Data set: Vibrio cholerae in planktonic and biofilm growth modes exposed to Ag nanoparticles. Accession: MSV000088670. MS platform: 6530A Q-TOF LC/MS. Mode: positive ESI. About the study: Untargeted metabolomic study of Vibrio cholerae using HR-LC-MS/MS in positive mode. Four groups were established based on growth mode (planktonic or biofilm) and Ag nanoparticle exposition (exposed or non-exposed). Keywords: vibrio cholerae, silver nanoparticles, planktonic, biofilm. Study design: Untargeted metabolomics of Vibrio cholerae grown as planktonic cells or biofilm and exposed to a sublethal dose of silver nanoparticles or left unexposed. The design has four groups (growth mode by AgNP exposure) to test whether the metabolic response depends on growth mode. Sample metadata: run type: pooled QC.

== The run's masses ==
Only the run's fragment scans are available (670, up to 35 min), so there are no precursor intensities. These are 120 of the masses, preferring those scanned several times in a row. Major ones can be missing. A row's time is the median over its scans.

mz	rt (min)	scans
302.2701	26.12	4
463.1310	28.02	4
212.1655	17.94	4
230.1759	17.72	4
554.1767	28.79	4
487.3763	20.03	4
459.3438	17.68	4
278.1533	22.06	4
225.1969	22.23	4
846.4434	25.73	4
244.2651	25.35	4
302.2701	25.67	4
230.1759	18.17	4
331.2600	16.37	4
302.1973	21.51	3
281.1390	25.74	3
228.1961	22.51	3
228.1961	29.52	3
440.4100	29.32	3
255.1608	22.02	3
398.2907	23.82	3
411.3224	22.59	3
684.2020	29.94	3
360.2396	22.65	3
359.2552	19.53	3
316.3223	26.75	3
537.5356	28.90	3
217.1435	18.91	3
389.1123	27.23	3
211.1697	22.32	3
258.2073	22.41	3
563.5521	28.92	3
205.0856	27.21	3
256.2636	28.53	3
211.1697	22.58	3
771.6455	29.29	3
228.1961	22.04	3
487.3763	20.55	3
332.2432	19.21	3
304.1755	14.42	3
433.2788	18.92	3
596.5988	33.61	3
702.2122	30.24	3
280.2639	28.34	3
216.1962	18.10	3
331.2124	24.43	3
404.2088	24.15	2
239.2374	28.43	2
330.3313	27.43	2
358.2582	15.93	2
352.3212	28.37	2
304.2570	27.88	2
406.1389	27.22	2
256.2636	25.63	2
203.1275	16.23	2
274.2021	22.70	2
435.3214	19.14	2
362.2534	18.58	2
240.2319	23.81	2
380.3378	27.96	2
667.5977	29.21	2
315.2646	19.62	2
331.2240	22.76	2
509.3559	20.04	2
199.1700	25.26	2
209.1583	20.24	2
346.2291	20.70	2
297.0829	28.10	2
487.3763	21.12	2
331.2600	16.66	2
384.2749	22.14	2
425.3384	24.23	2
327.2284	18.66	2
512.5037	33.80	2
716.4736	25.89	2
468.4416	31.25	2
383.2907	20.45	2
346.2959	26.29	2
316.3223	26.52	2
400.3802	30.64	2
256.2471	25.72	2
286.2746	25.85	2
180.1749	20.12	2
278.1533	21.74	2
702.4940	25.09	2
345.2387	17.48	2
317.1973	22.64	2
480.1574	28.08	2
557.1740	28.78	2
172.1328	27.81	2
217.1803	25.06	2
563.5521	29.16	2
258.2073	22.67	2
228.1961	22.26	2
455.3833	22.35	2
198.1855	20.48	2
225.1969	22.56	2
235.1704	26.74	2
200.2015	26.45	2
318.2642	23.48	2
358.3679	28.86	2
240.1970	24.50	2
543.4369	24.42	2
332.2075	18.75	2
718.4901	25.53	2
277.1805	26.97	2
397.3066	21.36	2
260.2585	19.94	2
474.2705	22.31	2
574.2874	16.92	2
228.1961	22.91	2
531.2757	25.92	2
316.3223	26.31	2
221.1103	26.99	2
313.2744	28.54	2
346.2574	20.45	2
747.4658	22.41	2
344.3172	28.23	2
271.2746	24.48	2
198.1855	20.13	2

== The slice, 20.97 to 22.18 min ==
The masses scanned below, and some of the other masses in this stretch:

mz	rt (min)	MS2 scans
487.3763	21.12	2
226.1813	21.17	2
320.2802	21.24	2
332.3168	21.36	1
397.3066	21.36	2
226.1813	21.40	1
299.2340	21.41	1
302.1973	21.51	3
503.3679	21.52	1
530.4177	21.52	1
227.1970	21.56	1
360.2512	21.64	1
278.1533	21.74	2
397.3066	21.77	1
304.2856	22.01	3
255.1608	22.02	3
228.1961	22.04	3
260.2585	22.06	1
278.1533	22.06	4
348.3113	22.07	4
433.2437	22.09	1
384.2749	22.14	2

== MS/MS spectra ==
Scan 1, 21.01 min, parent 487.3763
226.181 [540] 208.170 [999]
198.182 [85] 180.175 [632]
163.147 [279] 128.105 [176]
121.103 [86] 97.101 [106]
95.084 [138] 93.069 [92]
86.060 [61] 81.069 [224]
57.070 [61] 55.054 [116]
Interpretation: Fragments: 226.181 C13H24NO2+, 208.170 C13H22NO+, 180.175 C12H22N+, 163.147 C12H19+, 81.069 C6H9+, 55.054 C4H7+. Tentative composition C26H51N2O6+.

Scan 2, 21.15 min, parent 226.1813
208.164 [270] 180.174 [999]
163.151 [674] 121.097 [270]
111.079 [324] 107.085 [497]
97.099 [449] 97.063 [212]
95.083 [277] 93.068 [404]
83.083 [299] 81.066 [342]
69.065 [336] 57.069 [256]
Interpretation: Losses from the precursor: CH2O2 to 180.174. Composition C13H24NO2+; not identified further. This scan alone may not settle the call. Some main peaks are unassigned, so the spectrum may be mixed.

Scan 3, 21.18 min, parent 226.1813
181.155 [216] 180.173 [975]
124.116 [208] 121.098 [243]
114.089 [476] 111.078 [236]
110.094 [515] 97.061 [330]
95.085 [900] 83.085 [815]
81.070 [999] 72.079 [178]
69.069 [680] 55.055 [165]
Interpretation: Tentative composition C13H24NO2+. This scan alone may not settle the call.

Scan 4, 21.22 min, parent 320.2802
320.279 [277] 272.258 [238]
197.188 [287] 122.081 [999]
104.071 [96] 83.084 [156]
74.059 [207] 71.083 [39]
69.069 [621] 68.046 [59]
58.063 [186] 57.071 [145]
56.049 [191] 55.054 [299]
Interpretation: Peaks explained: 122.081 C4H12NO3+, 69.069 C5H9+. Tentative composition C17H38NO4+.

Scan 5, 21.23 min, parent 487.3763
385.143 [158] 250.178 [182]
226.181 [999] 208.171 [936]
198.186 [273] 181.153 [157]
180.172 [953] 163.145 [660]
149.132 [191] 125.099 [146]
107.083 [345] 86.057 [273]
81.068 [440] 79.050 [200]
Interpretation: Tentative composition C26H51N2O6+. This scan alone may not settle the call.

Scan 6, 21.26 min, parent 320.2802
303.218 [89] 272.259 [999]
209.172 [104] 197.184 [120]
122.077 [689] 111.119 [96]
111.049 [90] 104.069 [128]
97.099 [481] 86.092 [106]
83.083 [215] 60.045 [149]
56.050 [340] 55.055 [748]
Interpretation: Assigned product ions: 272.259 C16H34NO2+, 55.055 C4H7+. Tentative composition C17H38NO4+.

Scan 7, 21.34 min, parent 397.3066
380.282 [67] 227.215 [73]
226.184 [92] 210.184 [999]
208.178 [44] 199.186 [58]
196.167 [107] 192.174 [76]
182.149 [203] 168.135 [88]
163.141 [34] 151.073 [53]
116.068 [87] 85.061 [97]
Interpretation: Assigned product ions: 210.184 C13H24NO+, 192.174 C13H22N+. Tentative composition C22H41N2O4+.
Possible structures for C22H40N2O4 [M+H]+ (probability):
- 2-[[(Z)-13-(heptanoylamino)tridec-8-enoyl]amino]acetic acid, CCCCCCC(=O)NCCCCC=CCCCCCCC(=O)NCC(=O)O 12%
- none of these 88%

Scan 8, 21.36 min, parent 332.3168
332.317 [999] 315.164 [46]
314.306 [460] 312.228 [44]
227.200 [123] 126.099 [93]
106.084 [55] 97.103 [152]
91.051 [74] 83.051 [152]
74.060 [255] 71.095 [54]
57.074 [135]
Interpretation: Losses from the precursor: H2O to 314.306. Fragment formulas: 314.306 C19H40NO2+, 74.060 C3H8NO+. Composition C19H42NO3+; not identified further.

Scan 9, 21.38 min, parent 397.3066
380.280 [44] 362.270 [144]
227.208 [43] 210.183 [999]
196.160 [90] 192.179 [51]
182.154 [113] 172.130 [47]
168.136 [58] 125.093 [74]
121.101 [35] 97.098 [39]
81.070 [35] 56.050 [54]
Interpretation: Composition C22H41N2O4+; not identified further. This scan alone may not settle the call. Some main peaks are unassigned, so the spectrum may be mixed.

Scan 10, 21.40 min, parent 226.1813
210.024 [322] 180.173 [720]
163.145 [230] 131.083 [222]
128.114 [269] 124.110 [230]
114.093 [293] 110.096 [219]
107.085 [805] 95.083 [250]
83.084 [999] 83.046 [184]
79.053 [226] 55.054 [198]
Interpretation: Composition C13H24NO2+; not identified further.

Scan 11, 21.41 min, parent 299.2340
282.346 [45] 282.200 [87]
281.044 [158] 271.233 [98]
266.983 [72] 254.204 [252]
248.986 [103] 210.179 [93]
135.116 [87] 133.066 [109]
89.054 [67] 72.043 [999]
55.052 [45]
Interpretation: Tentative composition C16H31N2O3+. This scan alone may not settle the call.

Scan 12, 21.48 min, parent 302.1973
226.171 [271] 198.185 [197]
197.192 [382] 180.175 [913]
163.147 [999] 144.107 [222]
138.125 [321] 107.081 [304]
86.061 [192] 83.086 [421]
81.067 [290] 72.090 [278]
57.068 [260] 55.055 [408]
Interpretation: Composition C15H28NO5+; not identified further. This scan alone may not settle the call.

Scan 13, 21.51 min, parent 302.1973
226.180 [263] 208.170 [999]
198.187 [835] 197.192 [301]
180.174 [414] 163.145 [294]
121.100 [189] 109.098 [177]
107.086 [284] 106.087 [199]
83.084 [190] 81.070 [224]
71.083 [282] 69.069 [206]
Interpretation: Assigned product ions: 226.180 C13H24NO2+, 208.170 C13H22NO+, 180.174 C12H22N+, 107.086 C8H11+, 81.070 C6H9+, 69.069 C5H9+. Ion C15H28NO5+, likely [M+H]+ of C15H27NO5; structure open.

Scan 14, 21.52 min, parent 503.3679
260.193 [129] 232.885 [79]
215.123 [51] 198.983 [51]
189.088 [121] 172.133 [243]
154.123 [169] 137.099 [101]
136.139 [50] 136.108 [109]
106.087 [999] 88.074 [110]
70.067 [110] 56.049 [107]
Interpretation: Low-mass fragments fit 154.123 C9H16NO+, 106.087 C4H12NO2+, 56.049 C3H6N+. No confident formula. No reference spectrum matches.

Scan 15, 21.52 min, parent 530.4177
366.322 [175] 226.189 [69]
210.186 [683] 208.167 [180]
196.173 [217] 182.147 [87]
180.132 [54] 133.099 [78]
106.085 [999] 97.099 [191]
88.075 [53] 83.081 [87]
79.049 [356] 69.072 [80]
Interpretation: Low-mass fragments fit 106.085 C4H12NO2+, 88.075 C4H10NO+. No confident formula. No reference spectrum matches.

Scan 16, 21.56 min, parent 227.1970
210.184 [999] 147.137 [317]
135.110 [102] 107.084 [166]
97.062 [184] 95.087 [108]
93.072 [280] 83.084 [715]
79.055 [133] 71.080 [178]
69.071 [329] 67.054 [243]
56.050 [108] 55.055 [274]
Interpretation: Low-mass fragments fit 147.137 C8H19O2+. No confident formula. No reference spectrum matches.

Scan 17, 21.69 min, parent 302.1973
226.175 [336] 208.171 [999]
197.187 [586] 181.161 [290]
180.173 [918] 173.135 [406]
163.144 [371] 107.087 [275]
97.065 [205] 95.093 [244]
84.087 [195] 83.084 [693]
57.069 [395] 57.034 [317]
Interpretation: Composition C15H28NO5+; not identified further. This scan alone may not settle the call.

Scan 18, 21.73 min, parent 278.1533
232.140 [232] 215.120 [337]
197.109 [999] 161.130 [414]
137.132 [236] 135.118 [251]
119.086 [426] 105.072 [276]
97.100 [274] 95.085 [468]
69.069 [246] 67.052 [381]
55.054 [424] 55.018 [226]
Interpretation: Low-mass fragments fit 137.132 C10H17+, 95.085 C7H11+, 69.069 C5H9+, 55.054 C4H7+, 55.018 C3H3O+. No confident formula. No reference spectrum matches.

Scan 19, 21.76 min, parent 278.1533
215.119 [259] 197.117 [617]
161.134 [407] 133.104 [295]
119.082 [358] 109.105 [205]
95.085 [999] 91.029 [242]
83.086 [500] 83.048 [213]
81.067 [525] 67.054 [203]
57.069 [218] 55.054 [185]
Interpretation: Low-mass fragments fit 95.085 C7H11+, 83.086 C6H11+, 67.054 C5H7+, 57.069 C4H9+, 55.054 C4H7+. No confident formula. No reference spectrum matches.

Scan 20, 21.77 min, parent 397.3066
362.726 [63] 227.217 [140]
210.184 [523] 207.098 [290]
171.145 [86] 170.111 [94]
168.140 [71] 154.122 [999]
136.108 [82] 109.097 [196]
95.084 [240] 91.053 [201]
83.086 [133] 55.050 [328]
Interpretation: Assigned ions: 210.184 C13H24NO+, 154.122 C9H16NO+, 83.086 C6H11+. Ion C22H41N2O4+, likely [M+H]+ of C22H40N2O4; structure open.
Possible structures for C22H40N2O4 [M+H]+ (probability):
- NCC1(CC(=O)OCCCCOC(=O)CC2(CN)CCCCC2)CCCCC1 46%
- none of these 54%

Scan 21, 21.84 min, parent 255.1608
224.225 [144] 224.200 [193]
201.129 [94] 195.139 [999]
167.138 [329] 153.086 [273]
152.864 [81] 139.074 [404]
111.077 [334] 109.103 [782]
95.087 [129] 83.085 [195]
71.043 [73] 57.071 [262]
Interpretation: Losses from the precursor: C2H4O2 to 195.139, C6H10O4 to 109.103. Tentative composition C14H23O4+. This scan alone may not settle the call. Some main peaks are unassigned, so the spectrum may be mixed.

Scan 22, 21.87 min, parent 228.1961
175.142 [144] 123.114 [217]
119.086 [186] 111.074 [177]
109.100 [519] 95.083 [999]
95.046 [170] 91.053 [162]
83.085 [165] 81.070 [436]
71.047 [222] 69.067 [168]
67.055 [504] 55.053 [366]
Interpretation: Fragment formulas: 109.100 C8H13+, 81.070 C6H9+. Composition C13H26NO2+; not identified further. Some main peaks are unassigned, so the spectrum may be mixed.

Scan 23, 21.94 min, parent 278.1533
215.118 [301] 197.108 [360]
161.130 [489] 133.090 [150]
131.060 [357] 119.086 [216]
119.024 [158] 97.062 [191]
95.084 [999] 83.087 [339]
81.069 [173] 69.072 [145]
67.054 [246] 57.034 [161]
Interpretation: Low-mass fragments fit 119.086 C9H11+, 81.069 C6H9+, 67.054 C5H7+, 57.034 C3H5O+. No confident formula. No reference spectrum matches.

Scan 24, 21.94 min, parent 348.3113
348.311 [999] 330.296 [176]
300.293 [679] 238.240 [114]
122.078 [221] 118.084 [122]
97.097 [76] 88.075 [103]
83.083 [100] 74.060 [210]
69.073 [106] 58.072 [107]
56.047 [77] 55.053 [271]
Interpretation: Tentative composition C19H42NO4+.

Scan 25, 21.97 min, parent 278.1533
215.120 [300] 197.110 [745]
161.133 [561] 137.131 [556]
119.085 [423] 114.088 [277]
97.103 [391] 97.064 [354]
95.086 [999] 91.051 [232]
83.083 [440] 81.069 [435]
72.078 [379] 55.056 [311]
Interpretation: Low-mass fragments fit 161.133 C12H17+, 119.085 C9H11+, 95.086 C7H11+, 81.069 C6H9+. No confident formula. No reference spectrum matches.

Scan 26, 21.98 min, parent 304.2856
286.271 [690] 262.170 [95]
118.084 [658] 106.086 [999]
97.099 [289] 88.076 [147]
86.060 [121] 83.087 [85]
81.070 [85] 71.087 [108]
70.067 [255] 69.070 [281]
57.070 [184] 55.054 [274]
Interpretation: Low-mass fragments fit 106.086 C4H12NO2+, 88.076 C4H10NO+, 69.070 C5H9+, 57.070 C4H9+, 55.054 C4H7+. No confident formula. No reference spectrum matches.

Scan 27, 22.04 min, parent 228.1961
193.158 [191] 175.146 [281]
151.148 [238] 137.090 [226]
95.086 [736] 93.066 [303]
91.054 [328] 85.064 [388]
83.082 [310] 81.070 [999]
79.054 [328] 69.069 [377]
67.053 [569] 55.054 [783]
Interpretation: Fragment formulas: 81.070 C6H9+, 55.054 C4H7+. Composition C13H26NO2+; not identified further.

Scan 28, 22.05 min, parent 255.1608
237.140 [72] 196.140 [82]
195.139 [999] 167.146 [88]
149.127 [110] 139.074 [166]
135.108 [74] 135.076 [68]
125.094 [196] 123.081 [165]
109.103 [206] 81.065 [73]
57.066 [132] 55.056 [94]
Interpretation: Losses from the precursor: C2H4O2 to 195.139, C6H10O4 to 109.103. Tentative composition C14H23O4+. This scan alone may not settle the call.

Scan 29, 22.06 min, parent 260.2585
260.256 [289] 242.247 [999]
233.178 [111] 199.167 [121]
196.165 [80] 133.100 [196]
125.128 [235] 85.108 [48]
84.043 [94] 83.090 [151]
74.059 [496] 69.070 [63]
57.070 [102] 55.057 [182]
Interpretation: Peaks explained: 242.247 C15H32NO+, 74.059 C3H8NO+. Ion C15H34NO2+, likely [M+H]+ of C15H33NO2; structure open.

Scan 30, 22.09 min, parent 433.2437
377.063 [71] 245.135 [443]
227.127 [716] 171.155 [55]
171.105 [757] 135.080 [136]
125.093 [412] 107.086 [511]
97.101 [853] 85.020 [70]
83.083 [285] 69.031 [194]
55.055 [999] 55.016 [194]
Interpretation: Tentative composition C21H37O9+. This scan alone may not settle the call.

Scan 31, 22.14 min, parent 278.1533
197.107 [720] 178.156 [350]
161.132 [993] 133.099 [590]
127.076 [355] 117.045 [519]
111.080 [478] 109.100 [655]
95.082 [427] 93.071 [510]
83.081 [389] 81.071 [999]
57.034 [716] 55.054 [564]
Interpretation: Low-mass fragments fit 161.132 C12H17+, 127.076 C7H11O2+, 57.034 C3H5O+, 55.054 C4H7+. No confident formula. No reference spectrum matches.

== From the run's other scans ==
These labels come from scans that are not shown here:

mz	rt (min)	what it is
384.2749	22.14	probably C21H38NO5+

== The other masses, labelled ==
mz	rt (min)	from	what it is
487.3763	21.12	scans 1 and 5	tentatively C26H51N2O6+
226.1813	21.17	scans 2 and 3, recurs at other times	probably C13H24NO2+ (the spectrum may be mixed) (perhaps background, or a peak's tail)
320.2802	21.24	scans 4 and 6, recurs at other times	tentatively C17H38NO4+ (perhaps background, or a peak's tail)
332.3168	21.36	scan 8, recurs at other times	probably C19H42NO3+ (perhaps background, or a peak's tail)
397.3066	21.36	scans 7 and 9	tentatively C22H41N2O4+
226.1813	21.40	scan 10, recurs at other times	probably C13H24NO2+ (perhaps background, or a peak's tail)
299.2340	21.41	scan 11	tentatively C16H31N2O3+
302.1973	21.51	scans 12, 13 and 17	probably C15H27NO5 [M+H]+
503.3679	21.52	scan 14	not assigned
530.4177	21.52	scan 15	not assigned
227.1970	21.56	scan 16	not assigned
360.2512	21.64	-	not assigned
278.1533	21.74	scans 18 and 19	not assigned
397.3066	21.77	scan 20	probably C22H40N2O4 [M+H]+
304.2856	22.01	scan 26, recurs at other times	not assigned (perhaps background, or a peak's tail)
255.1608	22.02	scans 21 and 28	tentatively C14H23O4+ (the spectrum may be mixed)
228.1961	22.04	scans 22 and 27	probably C13H26NO2+ (the spectrum may be mixed)
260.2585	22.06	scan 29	probably C15H33NO2 [M+H]+
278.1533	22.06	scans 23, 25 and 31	not assigned
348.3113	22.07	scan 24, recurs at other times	tentatively C19H42NO4+ (perhaps background, or a peak's tail)
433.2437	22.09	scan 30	tentatively C21H37O9+